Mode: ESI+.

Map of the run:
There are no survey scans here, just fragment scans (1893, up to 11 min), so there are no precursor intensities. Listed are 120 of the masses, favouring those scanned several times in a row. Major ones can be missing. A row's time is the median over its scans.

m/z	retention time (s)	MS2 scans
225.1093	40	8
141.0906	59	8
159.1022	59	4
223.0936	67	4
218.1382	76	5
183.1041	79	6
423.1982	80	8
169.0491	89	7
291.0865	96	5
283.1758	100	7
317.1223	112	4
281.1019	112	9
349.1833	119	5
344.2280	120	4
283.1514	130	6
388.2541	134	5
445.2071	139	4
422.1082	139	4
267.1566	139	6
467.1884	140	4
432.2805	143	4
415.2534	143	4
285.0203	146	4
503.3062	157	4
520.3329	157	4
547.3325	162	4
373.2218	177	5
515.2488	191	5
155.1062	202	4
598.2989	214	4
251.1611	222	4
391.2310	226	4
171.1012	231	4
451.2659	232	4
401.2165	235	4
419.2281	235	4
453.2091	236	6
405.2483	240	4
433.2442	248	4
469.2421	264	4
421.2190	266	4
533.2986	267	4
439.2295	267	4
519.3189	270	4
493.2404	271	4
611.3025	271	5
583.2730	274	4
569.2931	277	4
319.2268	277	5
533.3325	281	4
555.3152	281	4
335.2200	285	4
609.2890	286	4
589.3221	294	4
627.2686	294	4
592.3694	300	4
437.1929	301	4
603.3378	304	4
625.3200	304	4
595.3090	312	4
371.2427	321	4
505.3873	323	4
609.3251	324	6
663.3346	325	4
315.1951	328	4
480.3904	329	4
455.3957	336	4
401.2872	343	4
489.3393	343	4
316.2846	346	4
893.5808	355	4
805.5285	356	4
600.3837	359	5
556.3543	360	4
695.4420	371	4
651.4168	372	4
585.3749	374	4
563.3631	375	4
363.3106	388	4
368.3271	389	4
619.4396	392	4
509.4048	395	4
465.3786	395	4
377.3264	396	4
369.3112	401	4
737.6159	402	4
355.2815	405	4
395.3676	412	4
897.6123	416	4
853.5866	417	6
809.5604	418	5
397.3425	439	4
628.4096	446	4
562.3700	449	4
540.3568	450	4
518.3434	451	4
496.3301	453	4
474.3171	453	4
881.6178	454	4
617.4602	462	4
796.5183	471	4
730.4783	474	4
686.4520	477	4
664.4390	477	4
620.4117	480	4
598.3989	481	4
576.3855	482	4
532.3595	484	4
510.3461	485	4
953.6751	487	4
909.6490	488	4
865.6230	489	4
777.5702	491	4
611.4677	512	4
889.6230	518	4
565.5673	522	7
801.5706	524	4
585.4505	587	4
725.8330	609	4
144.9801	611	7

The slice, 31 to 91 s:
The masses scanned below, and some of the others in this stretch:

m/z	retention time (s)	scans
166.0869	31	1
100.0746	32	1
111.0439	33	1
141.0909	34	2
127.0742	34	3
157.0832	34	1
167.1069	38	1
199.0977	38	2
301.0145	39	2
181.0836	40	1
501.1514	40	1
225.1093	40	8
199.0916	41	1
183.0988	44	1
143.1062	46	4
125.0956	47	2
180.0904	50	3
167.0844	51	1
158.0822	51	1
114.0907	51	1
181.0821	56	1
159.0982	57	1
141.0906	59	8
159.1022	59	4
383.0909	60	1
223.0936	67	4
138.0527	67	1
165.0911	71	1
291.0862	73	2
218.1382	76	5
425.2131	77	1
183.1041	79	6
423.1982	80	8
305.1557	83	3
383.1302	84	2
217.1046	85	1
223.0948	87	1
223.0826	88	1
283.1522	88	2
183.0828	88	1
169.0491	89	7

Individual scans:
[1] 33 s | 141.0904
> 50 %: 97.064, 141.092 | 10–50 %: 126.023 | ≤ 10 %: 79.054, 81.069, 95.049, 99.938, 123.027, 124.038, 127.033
Ion formula C8H13O2+; adduct and structure open. This scan alone may not settle the call.
Peaks: 141.092 precursor; 97.064 C6H9O+ (C2H4O lost); 95.049 C6H7O+ (C2H6O lost); 81.069 C6H9+ (C2H4O2 lost); 79.054 C6H7+ (C2H6O2 lost)

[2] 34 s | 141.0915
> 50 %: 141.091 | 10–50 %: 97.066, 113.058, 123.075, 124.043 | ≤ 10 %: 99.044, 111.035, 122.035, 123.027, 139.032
Ion formula C8H13O2+; adduct and structure open. This scan alone may not settle the call.

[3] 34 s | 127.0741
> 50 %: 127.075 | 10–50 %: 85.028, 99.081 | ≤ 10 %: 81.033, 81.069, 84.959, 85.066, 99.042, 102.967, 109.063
Best ion formula, uncertain: C7H11O2+.

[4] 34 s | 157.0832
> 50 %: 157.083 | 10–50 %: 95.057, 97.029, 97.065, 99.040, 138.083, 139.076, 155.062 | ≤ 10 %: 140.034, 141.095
Best ion formula, uncertain: C6H14NaO3+. This ion alone may not settle the call.

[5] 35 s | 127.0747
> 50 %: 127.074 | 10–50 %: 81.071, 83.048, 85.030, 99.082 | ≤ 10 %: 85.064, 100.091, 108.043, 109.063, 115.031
Ion formula C7H11O2+; adduct and structure open. This scan alone may not settle the call.

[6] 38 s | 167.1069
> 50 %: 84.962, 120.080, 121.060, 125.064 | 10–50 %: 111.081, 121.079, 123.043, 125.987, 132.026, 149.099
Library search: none. Formula: undetermined.

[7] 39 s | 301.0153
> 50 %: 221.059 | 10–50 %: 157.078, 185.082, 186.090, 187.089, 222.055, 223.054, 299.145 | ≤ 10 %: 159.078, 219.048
Best ion formula, uncertain: C10H10ClN4O3S+.
Peaks: 221.059 C10H10ClN4+ (SO3 lost); 186.090 C10H10N4+•; 185.082 C10H9N4+ (HClO3S lost)

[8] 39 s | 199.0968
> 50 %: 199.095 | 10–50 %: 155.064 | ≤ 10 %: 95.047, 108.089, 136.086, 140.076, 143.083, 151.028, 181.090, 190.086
Best ion formula, uncertain: C10H15O4+. This scan alone may not settle the call.

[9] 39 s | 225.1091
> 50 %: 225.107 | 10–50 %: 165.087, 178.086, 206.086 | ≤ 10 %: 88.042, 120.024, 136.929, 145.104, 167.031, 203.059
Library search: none. Formula: undetermined. Mass differences fit C2H4O2 to 165.087.

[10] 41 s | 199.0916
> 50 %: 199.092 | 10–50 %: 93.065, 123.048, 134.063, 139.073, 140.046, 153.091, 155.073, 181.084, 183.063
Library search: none. Formula: undetermined.

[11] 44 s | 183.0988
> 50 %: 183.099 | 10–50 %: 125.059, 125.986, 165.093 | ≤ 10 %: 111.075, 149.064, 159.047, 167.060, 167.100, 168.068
Reads as inorganic or metal-containing ion. This scan alone may not settle the call.

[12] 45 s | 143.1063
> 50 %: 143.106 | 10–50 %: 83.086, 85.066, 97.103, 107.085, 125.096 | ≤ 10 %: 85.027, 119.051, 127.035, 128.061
Ion C8H15O2+, likely [M+H]+ of C8H14O2; structure open. This scan alone may not settle the call.
Peaks: 143.106 precursor; 125.096 C8H13O+ (H2O lost); 107.085 C8H11+ (2 H2O lost); 85.066 C5H9O+ (C3H6O lost); 85.027 C4H5O2+ (C4H10 lost); 83.086 C6H11+ (C2H4O2 lost)

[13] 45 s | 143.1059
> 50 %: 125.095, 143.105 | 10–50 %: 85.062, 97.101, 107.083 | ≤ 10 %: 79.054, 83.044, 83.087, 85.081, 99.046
Ion C8H15O2+, likely [M+H]+ of C8H14O2; structure open. This scan alone may not settle the call.
Peaks: 143.105 precursor; 125.095 C8H13O+ (H2O lost); 97.101 C7H13+ (CH2O2 lost); 79.054 C6H7+

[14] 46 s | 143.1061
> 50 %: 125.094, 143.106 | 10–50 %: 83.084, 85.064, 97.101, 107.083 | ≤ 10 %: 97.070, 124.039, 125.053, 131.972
Ion formula C8H15O2+; adduct and structure open. This scan alone may not settle the call.

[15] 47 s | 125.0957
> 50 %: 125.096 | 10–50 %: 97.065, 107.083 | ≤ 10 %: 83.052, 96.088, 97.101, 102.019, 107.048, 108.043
Ion formula C8H13O+; adduct and structure open. This scan alone may not settle the call.

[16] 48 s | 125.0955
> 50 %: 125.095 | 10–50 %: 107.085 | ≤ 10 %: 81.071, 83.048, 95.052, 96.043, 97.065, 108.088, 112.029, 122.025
Best ion formula, uncertain: C8H13O+. This scan alone may not settle the call.
Peaks: 125.095 precursor; 107.085 C8H11+ (H2O lost); 97.065 C6H9O+ (C2H4 lost); 83.048 C5H7O+ (C3H6 lost); 81.071 C6H9+ (C2H4O lost)
Chance of each structure for C8H12O [M+H]+: 2,4-dimethylcyclohex-2-en-1-one, CC1=CC(C)CCC1=O 0.09; 3,4-dimethylcyclohex-2-en-1-one, CC1=CC(=O)CCC1C 0.06; 1-(5-methylcyclopenten-1-yl)ethanone, CC(=O)C1=CCCC1C 0.03; 2,3-Dimethyl-2-cyclohexen-1-one, CC1=C(C)C(=O)CCC1 0.03; none of these 0.79

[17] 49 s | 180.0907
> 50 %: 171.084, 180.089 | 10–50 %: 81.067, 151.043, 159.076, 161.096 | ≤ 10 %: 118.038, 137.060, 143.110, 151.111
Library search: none. Formula: undetermined.

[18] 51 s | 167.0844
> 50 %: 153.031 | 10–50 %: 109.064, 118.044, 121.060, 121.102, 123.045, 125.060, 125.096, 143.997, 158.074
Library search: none. Formula: undetermined.

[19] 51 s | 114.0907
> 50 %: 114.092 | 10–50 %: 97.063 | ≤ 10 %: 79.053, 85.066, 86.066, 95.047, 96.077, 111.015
Ion formula C6H12NO+; adduct and structure open. This scan alone may not settle the call.

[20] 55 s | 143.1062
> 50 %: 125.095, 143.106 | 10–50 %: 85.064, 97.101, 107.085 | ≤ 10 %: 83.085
Ion C8H15O2+, likely [M+H]+ of C8H14O2; structure open. This scan alone may not settle the call.
Peaks: 143.106 precursor; 125.095 C8H13O+ (H2O lost); 107.085 C8H11+ (2 H2O lost); 97.101 C7H13+ (CH2O2 lost); 85.064 C5H9O+ (C3H6O lost); 83.085 C6H11+ (C2H4O2 lost)
Chance of each structure for C8H14O2 [M+H]+: gamma-Octanolactone, CCCCC1CCC(=O)O1 0.08; 3,6-Octanedione, CCC(=O)CCC(=O)CC 0.03; 6-methylheptane-2,5-dione, CC(=O)CCC(=O)C(C)C 0.03; 3-methylheptane-2,6-dione, CC(=O)CCC(C)C(C)=O 0.03; 2,5-Octanedione, CCCC(=O)CCC(C)=O 0.03; none of these 0.80

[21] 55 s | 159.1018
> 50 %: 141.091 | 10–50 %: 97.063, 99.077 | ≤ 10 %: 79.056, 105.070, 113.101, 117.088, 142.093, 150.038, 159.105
Ion C8H15O3+, likely [M+H]+ of C8H14O3; structure open. This scan alone may not settle the call.
Peaks: 141.091 C8H13O2+ (H2O lost); 105.070 C8H9+ (3 H2O lost)

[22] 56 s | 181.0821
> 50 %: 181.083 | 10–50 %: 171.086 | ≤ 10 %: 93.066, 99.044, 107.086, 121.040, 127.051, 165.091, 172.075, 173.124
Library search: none. Formula: undetermined. Mass differences fit 3 H2O to 127.051. Fragments with one fitting formula: 99.044 C5H7O2+.

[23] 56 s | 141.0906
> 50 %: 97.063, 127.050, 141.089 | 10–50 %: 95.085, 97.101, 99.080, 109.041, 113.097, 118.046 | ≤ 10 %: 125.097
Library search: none. Formula: undetermined. Mass differences fit C2H2O to 99.080, CO2 to 97.101, CH2O2 to 95.085. Fragments with one fitting formula: 99.080 C6H11O+, 97.101 C7H13+.

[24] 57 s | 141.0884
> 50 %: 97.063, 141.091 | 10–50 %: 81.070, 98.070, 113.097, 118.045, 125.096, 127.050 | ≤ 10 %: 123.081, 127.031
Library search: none. Formula: undetermined.

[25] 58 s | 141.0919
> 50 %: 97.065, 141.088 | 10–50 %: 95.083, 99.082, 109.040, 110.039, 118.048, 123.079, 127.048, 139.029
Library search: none. Formula: undetermined. Mass differences fit C2H2O to 99.082. Fragments with one fitting formula: 97.065 C6H9O+.

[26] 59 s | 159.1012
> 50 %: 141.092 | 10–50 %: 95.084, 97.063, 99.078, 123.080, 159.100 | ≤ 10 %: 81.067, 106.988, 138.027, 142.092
Ion C8H15O3+, likely [M+H]+ of C8H14O3; structure open. This scan alone may not settle the call.
Peaks: 159.100 precursor; 141.092 C8H13O2+ (H2O lost); 123.080 C8H11O+ (2 H2O lost)

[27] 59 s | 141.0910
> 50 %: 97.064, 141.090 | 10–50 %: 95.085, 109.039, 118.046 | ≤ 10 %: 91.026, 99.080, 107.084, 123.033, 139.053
Ion C8H13O2+, likely [M+H]+ of C8H12O2; structure open. This scan alone may not settle the call.
Peaks: 141.090 precursor; 99.080 C6H11O+ (C2H2O lost); 97.064 C6H9O+ (C2H4O lost); 95.085 C7H11+ (CH2O2 lost)

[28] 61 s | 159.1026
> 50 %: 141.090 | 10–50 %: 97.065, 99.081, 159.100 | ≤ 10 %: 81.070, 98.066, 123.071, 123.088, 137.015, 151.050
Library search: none. Formula: undetermined. Mass differences fit C2H4O2 to 99.081. Fragments with one fitting formula: 97.065 C6H9O+, 81.070 C6H9+.

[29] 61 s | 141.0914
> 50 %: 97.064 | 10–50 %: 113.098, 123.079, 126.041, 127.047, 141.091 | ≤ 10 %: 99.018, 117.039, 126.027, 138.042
Ion formula C8H13O2+; adduct and structure open. This scan alone may not settle the call.
Peaks: 141.091 precursor; 97.064 C6H9O+ (C2H4O lost)

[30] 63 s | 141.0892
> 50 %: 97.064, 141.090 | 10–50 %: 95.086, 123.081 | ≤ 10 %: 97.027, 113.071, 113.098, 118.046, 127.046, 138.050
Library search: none. Formula: undetermined. Fragments with one fitting formula: 113.071 C5H9N2O+.

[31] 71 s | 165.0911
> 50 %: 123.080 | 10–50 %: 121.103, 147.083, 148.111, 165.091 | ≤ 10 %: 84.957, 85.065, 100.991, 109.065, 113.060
Ion C10H13O2+, likely [M+H]+ of C10H12O2; structure open. This scan alone may not settle the call.
Peaks: 165.091 precursor; 123.080 C8H11O+ (C2H2O lost); 113.060 C6H9O2+ (C4H4 lost); 109.065 C7H9O+ (C3H4O lost); 85.065 C5H9O+ (C5H4O lost)

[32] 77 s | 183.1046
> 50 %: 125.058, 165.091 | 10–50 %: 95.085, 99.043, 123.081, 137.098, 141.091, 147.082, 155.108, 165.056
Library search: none. Formula: undetermined. Mass differences fit CH2O2 to 137.098.

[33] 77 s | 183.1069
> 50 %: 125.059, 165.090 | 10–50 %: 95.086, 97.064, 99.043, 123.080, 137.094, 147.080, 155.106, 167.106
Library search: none. Formula: undetermined.

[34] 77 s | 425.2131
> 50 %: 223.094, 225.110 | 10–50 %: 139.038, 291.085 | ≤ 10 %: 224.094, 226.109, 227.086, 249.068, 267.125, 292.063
Best ion formula, uncertain: C20H34NaO8+. This scan alone may not settle the call.

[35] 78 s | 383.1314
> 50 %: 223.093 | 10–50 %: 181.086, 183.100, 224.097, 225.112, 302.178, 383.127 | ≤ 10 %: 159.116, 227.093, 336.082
Best ion formula, uncertain: C16H24NaO9+.
Peaks: 383.127 precursor; 225.112 C12H17O4+ (C4H7NaO5 lost); 223.093 C10H16NaO4+ (C6H8O5 lost); 183.100 C10H15O3+; 181.086 C10H13O3+; 159.116 C12H15+

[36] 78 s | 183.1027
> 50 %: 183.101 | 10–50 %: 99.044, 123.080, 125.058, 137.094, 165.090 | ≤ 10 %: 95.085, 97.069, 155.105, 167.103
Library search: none. Formula: undetermined. Fragments with one fitting formula: 123.080 C8H11O+, 99.044 C5H7O2+, 95.085 C7H11+.

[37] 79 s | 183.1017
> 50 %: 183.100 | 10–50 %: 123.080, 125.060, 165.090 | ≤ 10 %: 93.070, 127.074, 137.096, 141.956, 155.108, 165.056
Ion C10H15O3+, likely [M+H]+ of C10H14O3; structure open. This scan alone may not settle the call.
Peaks: 183.100 precursor; 165.090 C10H13O2+ (H2O lost); 137.096 C9H13O+ (CH2O2 lost); 125.060 C7H9O2+ (C3H6O lost); 123.080 C8H11O+ (C2H4O2 lost); 93.070 C7H9+ (C3H6O3 lost)

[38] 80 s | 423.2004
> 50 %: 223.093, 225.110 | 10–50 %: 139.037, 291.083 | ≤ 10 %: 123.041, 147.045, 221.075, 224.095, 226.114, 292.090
Best ion formula, uncertain: C20H32NaO8+. Class: Macrolides and analogues.
Peaks: 291.083 C13H16NaO6+ (C7H16O2 lost); 225.110 C10H18NaO4+ (C10H14O4 lost); 223.093 C10H16NaO4+; 147.045 C9H7O2+; 139.037 C5H8NaO3+

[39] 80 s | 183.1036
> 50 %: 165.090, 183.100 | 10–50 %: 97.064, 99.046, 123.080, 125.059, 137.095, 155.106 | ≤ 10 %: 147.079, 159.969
Ion C10H15O3+, likely [M+H]+ of C10H14O3; structure open.
Peaks: 183.100 precursor; 165.090 C10H13O2+ (H2O lost); 155.106 C9H15O2+ (CO lost); 147.079 C10H11O+ (2 H2O lost); 137.095 C9H13O+ (CH2O2 lost); 125.059 C7H9O2+ (C3H6O lost); 123.080 C8H11O+ (C2H4O2 lost); 97.064 C6H9O+ (C4H6O2 lost)

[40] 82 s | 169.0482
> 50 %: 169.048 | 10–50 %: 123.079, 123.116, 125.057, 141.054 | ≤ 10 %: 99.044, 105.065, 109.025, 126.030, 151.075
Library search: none. Formula: undetermined. Mass differences fit CO to 141.054. Fragments with one fitting formula: 105.065 C3H9N2O2+, 99.044 C5H7O2+.

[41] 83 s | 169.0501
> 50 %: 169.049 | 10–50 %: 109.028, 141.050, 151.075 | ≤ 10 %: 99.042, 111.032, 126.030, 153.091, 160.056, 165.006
Ion formula C8H9O4+; adduct and structure open. This scan alone may not settle the call.

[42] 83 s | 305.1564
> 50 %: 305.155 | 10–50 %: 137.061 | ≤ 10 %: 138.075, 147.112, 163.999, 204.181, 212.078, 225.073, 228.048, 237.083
Ion formula C12H26NaO7+; adduct and structure open. This ion alone may not settle the call.

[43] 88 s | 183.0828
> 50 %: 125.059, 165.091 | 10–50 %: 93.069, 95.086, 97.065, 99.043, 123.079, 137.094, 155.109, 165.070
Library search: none. Formula: undetermined. Fragments with one fitting formula: 97.065 C6H9O+, 95.086 C7H11+, 93.069 C7H9+.

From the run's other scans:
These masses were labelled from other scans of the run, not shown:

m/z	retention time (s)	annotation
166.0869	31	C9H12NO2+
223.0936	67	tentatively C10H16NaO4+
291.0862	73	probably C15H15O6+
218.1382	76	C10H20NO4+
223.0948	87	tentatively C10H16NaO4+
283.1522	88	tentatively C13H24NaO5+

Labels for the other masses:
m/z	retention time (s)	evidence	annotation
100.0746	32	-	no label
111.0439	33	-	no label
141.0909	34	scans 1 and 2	probably C8H13O2+
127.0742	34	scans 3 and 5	tentatively C7H11O2+
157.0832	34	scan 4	tentatively C6H14NaO3+
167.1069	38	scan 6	no label
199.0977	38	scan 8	tentatively C10H15O4+
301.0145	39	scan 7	tentatively C10H10ClN4O3S+
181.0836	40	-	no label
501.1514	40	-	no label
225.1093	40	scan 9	no label
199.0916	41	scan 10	no label
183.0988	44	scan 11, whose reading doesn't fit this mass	no label
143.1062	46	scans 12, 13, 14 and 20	probably C8H14O2 [M+H]+
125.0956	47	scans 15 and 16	probably C8H13O+
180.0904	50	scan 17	no label
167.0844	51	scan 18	no label
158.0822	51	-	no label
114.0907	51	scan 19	probably C6H12NO+
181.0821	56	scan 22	no label
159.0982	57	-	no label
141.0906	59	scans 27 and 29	probably C8H12O2 [M+H]+
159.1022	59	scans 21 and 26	probably C8H14O3 [M+H]+
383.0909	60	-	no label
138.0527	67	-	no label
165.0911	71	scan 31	probably C10H12O2 [M+H]+
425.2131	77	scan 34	tentatively C20H34NaO8+
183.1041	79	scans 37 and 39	probably C10H14O3 [M+H]+
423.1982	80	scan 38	tentatively C20H32NaO8+
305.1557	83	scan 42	probably C12H26NaO7+
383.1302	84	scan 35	tentatively C16H24NaO9+
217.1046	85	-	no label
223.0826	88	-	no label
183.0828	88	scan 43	no label
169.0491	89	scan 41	probably C8H9O4+